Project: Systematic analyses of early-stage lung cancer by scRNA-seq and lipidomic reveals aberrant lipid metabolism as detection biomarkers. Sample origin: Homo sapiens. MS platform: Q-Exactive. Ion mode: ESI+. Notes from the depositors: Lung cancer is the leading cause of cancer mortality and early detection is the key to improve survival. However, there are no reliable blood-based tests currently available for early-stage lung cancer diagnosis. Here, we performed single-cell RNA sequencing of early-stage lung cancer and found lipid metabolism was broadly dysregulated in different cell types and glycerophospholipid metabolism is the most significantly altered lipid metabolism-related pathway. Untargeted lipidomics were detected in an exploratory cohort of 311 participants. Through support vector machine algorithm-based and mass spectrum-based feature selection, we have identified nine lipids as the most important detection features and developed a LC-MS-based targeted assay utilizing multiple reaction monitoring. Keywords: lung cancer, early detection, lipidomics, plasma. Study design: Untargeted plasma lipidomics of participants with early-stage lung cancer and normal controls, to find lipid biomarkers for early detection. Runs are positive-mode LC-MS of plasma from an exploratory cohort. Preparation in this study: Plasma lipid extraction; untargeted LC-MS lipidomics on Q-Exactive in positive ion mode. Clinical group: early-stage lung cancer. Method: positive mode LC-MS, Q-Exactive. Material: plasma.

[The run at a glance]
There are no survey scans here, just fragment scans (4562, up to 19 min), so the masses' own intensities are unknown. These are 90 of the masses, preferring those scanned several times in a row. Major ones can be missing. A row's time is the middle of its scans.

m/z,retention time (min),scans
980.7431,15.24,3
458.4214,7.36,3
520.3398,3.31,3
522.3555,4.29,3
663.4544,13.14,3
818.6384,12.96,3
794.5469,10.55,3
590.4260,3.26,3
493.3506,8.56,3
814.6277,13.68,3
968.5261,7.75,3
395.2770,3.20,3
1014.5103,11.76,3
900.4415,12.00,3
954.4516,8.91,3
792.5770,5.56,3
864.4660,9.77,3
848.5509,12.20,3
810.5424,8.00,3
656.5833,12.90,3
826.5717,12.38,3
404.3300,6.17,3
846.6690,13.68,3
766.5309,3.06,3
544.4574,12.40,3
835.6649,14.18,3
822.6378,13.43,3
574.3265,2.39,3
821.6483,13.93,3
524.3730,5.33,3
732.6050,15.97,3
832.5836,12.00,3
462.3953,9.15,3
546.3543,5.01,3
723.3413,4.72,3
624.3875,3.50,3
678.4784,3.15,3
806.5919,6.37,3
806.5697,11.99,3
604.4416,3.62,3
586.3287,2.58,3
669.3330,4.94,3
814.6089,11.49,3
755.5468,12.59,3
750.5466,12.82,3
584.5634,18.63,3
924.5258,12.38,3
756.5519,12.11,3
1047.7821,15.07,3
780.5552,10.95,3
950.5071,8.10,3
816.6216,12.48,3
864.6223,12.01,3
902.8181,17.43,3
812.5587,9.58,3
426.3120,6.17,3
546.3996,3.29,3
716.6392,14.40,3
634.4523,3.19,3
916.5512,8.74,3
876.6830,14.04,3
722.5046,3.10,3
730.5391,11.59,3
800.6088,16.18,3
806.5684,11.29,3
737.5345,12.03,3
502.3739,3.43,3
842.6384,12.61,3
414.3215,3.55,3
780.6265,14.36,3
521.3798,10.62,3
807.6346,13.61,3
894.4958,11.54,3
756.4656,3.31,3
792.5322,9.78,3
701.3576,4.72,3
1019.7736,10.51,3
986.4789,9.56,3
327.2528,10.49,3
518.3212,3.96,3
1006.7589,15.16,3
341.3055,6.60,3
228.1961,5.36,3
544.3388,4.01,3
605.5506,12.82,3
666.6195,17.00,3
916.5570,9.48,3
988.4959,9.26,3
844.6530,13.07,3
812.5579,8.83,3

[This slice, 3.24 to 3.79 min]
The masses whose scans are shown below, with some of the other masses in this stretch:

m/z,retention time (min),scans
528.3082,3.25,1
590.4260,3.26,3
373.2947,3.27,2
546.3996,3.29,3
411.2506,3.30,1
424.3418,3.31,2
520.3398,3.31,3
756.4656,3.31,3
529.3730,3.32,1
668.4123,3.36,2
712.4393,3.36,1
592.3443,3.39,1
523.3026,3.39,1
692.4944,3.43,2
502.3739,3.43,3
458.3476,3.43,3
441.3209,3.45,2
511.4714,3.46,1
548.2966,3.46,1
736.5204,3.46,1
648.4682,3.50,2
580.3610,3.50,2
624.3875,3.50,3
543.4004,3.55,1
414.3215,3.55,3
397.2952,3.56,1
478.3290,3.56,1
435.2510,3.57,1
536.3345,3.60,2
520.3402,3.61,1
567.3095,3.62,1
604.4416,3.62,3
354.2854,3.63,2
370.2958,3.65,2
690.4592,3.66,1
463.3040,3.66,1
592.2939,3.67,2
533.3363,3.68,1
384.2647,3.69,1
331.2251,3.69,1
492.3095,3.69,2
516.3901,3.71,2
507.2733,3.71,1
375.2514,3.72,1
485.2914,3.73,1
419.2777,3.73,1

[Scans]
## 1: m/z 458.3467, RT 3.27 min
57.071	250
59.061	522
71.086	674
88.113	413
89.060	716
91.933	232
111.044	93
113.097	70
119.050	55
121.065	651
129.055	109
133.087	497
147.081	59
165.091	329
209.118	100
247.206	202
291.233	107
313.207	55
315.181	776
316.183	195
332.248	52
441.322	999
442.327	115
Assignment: Ion formula C25H48NO6+; adduct and structure open.
Peaks:
  57.071 = C4H9+
  71.086 = C5H11+
  111.044 = C6H7O2+
  113.097 = C7H13O+
  119.050 = C8H7O+
  121.065 = C8H9O+
  129.055 = C6H9O3+
  147.081 = C10H11O+
  165.091 = C10H13O2+
  209.118 = C12H17O3+
  247.206 = C17H27O+
  315.181 = C16H27O6+
  441.322 = C25H45O6+

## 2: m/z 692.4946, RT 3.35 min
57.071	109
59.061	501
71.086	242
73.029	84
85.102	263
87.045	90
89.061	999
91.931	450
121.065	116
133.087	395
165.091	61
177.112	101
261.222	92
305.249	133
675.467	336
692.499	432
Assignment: C36H70NO11+; most likely C36H66O11 as [M+NH4]+. No structure assigned. Class: Phenol ethers.
Possible structures for C36H66O11 [M+NH4]+ (probability):
  CCCCCCCCCCc1ccc(OCCOCCOCCOCCOCCOCCOCCOCCOCCOCCO)cc1 (in silico): 11%
  CCCCCCCCCCc1ccccc1OCCOCCOCCOCCOCCOCCOCCOCCOCCOCCO: 7%
  other: 82%
Peaks:
  57.071 = C4H9+
  71.086 = C5H11+
  73.029 = C3H5O2+
  85.102 = C6H13+
  87.045 = C4H7O2+
  89.061 = C4H9O2+
  121.065 = C8H9O+
  133.087 = C6H13O3+
  165.091 = C10H13O2+
  177.112 = C8H17O4+
  261.222 = C18H29O+
  305.249 = C20H33O2+
  675.467 = C36H67O11+
  692.499 = precursor

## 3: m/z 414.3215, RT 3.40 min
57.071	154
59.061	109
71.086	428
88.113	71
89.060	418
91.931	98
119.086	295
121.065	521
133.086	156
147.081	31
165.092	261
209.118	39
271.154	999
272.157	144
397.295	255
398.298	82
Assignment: Ion formula C23H44NO5+; adduct and structure open.
Peaks:
  57.071 = C4H9+
  71.086 = C5H11+
  119.086 = C9H11+
  121.065 = C8H9O+
  165.092 = C10H13O2+
  271.154 = C14H23O5+
  397.295 = C23H41O5+

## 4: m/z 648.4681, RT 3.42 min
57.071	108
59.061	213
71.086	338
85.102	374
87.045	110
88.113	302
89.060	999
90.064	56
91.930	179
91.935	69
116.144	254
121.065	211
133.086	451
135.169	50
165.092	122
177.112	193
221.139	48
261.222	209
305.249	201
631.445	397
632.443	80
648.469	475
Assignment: Ion formula C34H66NO10+; adduct and structure open. Class: Phenol ethers.
Peaks:
  57.071 = C4H9+
  71.086 = C5H11+
  85.102 = C6H13+
  87.045 = C4H7O2+
  121.065 = C8H9O+
  165.092 = C10H13O2+
  261.222 = C18H29O+
  305.249 = C20H33O2+
  631.445 = C34H63O10+
  632.443 = C33H62NO10+
  648.469 = precursor

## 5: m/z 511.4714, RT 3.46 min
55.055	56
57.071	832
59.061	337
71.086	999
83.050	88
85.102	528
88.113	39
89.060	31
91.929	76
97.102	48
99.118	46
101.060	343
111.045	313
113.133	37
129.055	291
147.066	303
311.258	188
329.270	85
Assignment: Ion formula C32H63O4+; adduct and structure open. Class: Fatty Acyls.
Peaks:
  55.055 = C4H7+
  57.071 = C4H9+
  71.086 = C5H11+
  83.050 = C5H7O+
  85.102 = C6H13+
  97.102 = C7H13+
  99.118 = C7H15+
  101.060 = C5H9O2+
  111.045 = C6H7O2+
  129.055 = C6H9O3+
  147.066 = C6H11O4+
  311.258 = C19H35O3+
  329.270 = C19H37O4+

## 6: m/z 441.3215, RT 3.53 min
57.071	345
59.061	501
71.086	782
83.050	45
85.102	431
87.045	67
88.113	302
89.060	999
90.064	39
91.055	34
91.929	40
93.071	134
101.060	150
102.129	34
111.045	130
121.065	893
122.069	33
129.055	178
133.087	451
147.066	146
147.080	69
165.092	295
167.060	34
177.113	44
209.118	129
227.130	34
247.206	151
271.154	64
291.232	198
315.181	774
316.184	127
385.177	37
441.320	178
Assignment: Tentatively CCCCCCC(C)(C)c1ccc(OCCOCCOCCOCCOCCO)cc1 or a related isomer (C25H44O6, [M+H]+).
Possible structures for C25H44O6 [M+H]+ (probability):
  CCCCCCC(C)(C)c1ccc(OCCOCCOCCOCCOCCO)cc1: 19%
  CCCCCCCCCc1ccc(OCCOCCOCCOCCOCCO)cc1: 13%
  other: 68%
Peaks:
  57.071 = C4H9+
  71.086 = C5H11+
  83.050 = C5H7O+
  85.102 = C6H13+
  87.045 = C4H7O2+
  93.071 = C7H9+
  101.060 = C5H9O2+
  111.045 = C6H7O2+
  121.065 = C8H9O+
  129.055 = C6H9O3+
  147.066 = C6H11O4+
  147.080 = C10H11O+
  165.092 = C10H13O2+
  209.118 = C12H17O3+
  247.206 = C17H27O+
  271.154 = C14H23O5+
  291.232 = C19H31O2+
  315.181 = C16H27O6+
  441.320 = precursor

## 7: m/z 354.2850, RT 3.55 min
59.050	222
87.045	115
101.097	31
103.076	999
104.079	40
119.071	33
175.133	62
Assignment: C17H40NO6+; most likely C17H36O6 as [M+NH4]+. No structure assigned. Class: Organooxygen compounds.
Possible structures for C17H36O6 [M+NH4]+ (probability):
  CCCCOCCOCCOCOCCOCCOCCCC: 42%
  other: 58%
Peaks:
  59.050 = C3H7O+
  87.045 = C4H7O2+
  103.076 = C5H11O2+
  175.133 = C9H19O3+

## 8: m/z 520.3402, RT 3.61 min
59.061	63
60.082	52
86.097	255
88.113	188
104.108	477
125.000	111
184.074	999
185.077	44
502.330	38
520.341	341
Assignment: [M+H]+ of LPC 18:2, C26H50NO7P (rule-based lipid annotation). The chain is known only by its carbons and double bonds.
Peaks:
  60.082 = C3H10N+
  86.097 = C5H12N+
  88.113 = C5H14N+
  104.108 = C5H14NO+
  125.000 = C2H6O4P+
  184.074 = C5H15NO4P+
  520.341 = precursor

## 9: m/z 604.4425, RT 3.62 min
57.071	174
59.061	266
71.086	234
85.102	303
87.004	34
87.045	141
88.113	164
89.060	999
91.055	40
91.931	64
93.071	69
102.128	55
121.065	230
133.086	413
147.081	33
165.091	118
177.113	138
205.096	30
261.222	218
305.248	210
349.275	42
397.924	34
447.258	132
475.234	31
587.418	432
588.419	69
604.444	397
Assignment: Ion formula C32H62NO9+; adduct and structure open.
Peaks:
  57.071 = C4H9+
  71.086 = C5H11+
  85.102 = C6H13+
  87.045 = C4H7O2+
  91.055 = C7H7+
  93.071 = C7H9+
  121.065 = C8H9O+
  165.091 = C10H13O2+
  261.222 = C18H29O+
  305.248 = C20H33O2+
  447.258 = C22H39O9+
  587.418 = C32H59O9+
  604.444 = precursor

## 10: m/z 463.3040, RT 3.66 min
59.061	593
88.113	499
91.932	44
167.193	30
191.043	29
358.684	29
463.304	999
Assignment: Level 4: C26H37F3N4 | [M+H]+.
Peaks:
  59.061 = C2H7N2+
  88.113 = C5H14N+
  191.043 = C10H5F2N2+
  463.304 = precursor

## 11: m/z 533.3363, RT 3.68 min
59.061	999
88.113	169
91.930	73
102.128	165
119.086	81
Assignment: Small ions: 119.086 C9H11+, 102.128 C6H16N+, 88.113 C5H14N+, 59.061 C2H7N2+. Ranked ion formulas (unconfirmed): C26H50N2O7P+, score 0.11. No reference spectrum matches.

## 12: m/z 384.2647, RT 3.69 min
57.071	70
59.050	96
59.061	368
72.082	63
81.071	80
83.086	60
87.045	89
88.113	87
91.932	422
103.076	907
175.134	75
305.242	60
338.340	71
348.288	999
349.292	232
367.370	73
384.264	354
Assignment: Neutral losses: HCl to 348.288. Small ions: 88.113 C5H14N+, 87.045 C4H7O2+, 83.086 C6H11+, 81.071 C6H9+, 72.082 C4H10N+, 59.061 C2H7N2+, 59.050 C3H7O+, 57.071 C4H9+. Formula: undetermined. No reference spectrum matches.

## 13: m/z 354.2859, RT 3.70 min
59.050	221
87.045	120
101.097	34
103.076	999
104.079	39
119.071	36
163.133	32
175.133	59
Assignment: C17H40NO6+; most likely C17H36O6 as [M+NH4]+. No structure assigned. Class: Organooxygen compounds.
Possible structures for C17H36O6 [M+NH4]+ (probability):
  CCCCOCCOCCOCOCCOCCOCCCC: 42%
  other: 58%
Peaks:
  59.050 = C3H7O+
  87.045 = C4H7O2+
  103.076 = C5H11O2+
  175.133 = C9H19O3+

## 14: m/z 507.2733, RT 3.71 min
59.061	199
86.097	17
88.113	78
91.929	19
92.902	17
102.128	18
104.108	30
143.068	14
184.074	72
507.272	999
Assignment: Small ions: 104.108 C5H14NO+, 102.128 C6H16N+, 88.113 C5H14N+, 86.097 C5H12N+, 59.061 C2H7N2+. Commonly read as 104.108 (choline), though other structures fit. Formula: undetermined. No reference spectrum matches.

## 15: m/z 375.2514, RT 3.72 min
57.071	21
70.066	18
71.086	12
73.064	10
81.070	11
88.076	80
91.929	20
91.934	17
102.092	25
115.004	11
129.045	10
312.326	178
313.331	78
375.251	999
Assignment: Small ions: 115.004 C4H3O4+, 88.076 C4H10NO+, 81.070 C6H9+, 71.086 C5H11+, 70.066 C4H8N+, 57.071 C4H9+. Formula: undetermined. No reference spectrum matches.

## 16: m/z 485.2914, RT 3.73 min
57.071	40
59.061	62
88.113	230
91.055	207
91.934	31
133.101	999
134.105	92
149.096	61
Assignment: Likely CCCc1ccc(C2OC(C(O)CO)C3OC(c4ccc(CCC)cc4)OC(CCC)C3O2)cc1 (C29H40O6, [M+H]+). Class: Benzene and substituted derivatives.
Possible structures for C29H40O6 [M+H]+ (probability):
  CCCc1ccc(C2OC(C(O)CO)C3OC(c4ccc(CCC)cc4)OC(CCC)C3O2)cc1: 76%
  other: 24%
Peaks:
  57.071 = C4H9+
  91.055 = C7H7+ benzyl/tropylium
  133.101 = C10H13+
  149.096 = C10H13O+

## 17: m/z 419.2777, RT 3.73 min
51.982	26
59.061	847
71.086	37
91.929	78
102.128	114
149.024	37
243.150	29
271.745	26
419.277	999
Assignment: Ion formula C23H40NaO5+; adduct and structure open. This ion alone may not settle the call.

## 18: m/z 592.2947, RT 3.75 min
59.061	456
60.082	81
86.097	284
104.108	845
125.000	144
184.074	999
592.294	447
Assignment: Small ions: 104.108 C5H14NO+, 86.097 C5H12N+, 60.082 C3H10N+, 59.061 C2H7N2+. Commonly read as 104.108 (choline), though other structures fit. Formula: undetermined. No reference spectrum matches.

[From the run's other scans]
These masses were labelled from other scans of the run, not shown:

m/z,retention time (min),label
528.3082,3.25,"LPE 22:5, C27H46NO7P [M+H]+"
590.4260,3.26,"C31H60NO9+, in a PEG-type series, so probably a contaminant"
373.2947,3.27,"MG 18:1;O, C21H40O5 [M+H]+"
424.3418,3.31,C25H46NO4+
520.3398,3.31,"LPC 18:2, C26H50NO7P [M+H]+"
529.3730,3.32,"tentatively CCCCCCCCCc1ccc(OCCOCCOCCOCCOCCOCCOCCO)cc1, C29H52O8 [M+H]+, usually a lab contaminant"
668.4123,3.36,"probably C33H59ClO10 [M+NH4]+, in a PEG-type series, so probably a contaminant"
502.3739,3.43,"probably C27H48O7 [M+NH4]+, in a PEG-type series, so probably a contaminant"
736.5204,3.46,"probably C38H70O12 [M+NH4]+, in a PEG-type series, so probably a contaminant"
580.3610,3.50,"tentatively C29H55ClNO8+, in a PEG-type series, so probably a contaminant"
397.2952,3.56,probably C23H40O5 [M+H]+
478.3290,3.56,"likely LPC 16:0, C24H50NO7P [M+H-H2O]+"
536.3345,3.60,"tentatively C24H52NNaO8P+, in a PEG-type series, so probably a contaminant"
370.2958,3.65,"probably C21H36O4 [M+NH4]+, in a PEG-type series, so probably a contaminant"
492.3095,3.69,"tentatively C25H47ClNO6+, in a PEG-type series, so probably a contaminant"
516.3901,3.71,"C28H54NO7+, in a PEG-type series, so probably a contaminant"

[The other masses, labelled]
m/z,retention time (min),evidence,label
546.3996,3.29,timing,"probably [M+NH4]+ of the molecule that gives 529.3730 (tentatively CCCCCCCCCc1ccc(OCCOCCOCCOCCOCCOCCOCCO)cc1), usually a lab contaminant"
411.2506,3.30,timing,probably [M+K]+ of the molecule that gives 373.2947 (MG 18:1;O)
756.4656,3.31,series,"likely an ethoxylated polymer, one of a series 44.026 Da apart in neutral mass"
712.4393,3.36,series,"likely an ethoxylated polymer, one of a series 44.026 Da apart in neutral mass"
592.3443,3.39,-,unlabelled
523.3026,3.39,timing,"probably [M+K]+ of the molecule that gives 502.3739 (C27H48O7), in a PEG-type series, so probably a contaminant"
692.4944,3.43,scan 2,"probably C36H66O11 [M+NH4]+, in a PEG-type series, so probably a contaminant"
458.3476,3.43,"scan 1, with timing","probably [M+NH4]+ of the molecule that gives 441.3209 (tentatively CCCCCCC(C)(C)c1ccc(OCCOCCOCCOCCOCCO)cc1 or an isomer), usually a lab contaminant"
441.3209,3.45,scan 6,"tentatively CCCCCCC(C)(C)c1ccc(OCCOCCOCCOCCOCCO)cc1 or an isomer, C25H44O6 [M+H]+, usually a lab contaminant"
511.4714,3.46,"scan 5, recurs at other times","C32H63O4+ (perhaps background, or a peak's tail)"
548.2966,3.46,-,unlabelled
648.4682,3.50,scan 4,"C34H66NO10+, in a PEG-type series, so probably a contaminant"
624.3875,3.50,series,"likely an ethoxylated polymer, one of a series 44.026 Da apart in neutral mass"
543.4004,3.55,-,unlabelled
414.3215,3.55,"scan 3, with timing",probably [M+NH4]+ of the molecule that gives 397.2952 (C23H40O5)
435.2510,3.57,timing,probably [M+K]+ of the molecule that gives 397.2952 (C23H40O5)
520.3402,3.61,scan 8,"LPC 18:2, C26H50NO7P [M+H]+"
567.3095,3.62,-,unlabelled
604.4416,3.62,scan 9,"C32H62NO9+, in a PEG-type series, so probably a contaminant"
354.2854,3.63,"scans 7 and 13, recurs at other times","probably C17H36O6 [M+NH4]+ (perhaps background, or a peak's tail)"
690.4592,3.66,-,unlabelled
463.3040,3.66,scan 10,probably C26H37F3N4 [M+H]+
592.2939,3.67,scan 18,unlabelled
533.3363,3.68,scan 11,unlabelled
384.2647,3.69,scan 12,unlabelled
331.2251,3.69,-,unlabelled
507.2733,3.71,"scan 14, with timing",probably [M+Na]+ of the molecule that gives 485.2914 (C29H40O6)
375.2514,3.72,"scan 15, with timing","probably [M+Na]+ of the molecule that gives 370.2958 (C21H36O4), in a PEG-type series, so probably a contaminant"
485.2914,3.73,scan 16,"likely CCCc1ccc(C2OC(C(O)CO)C3OC(c4ccc(CCC)cc4)OC(CCC)C3O2)cc1, C29H40O6 [M+H]+"
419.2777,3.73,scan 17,probably C23H40NaO5+

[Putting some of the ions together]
- At 3.27 min, 2 masses probably come from one molecule, MG 18:1;O (C21H40O5): 373.2947 [M+H]+ and 411.2506 [M+K]+.
- At 3.32 min, 2 masses probably come from one molecule, tentatively CCCCCCCCCc1ccc(OCCOCCOCCOCCOCCOCCOCCO)cc1 (C29H52O8), usually a lab contaminant: 529.3730 [M+H]+ and 546.3996 [M+NH4]+.
- At 3.43 min, 2 masses probably come from one molecule, C27H48O7, in a PEG-type series, so probably a contaminant: 502.3739 [M+NH4]+ and 523.3026 [M+K]+.
- At 3.45 min, 2 masses probably come from one molecule, tentatively CCCCCCC(C)(C)c1ccc(OCCOCCOCCOCCOCCO)cc1 or an isomer (C25H44O6), usually a lab contaminant: 441.3209 [M+H]+ and 458.3476 [M+NH4]+.
- At 3.56 min, 3 masses probably come from one molecule, C23H40O5: 397.2952 [M+H]+, 414.3215 [M+NH4]+ and 435.2510 [M+K]+.
- At 3.65 min, 2 masses probably come from one molecule, C21H36O4, in a PEG-type series, so probably a contaminant: 370.2958 [M+NH4]+ and 375.2514 [M+Na]+.
- At 3.73 min, 2 masses probably come from one molecule, likely CCCc1ccc(C2OC(C(O)CO)C3OC(c4ccc(CCC)cc4)OC(CCC)C3O2)cc1 (C29H40O6): 485.2914 [M+H]+ and 507.2733 [M+Na]+.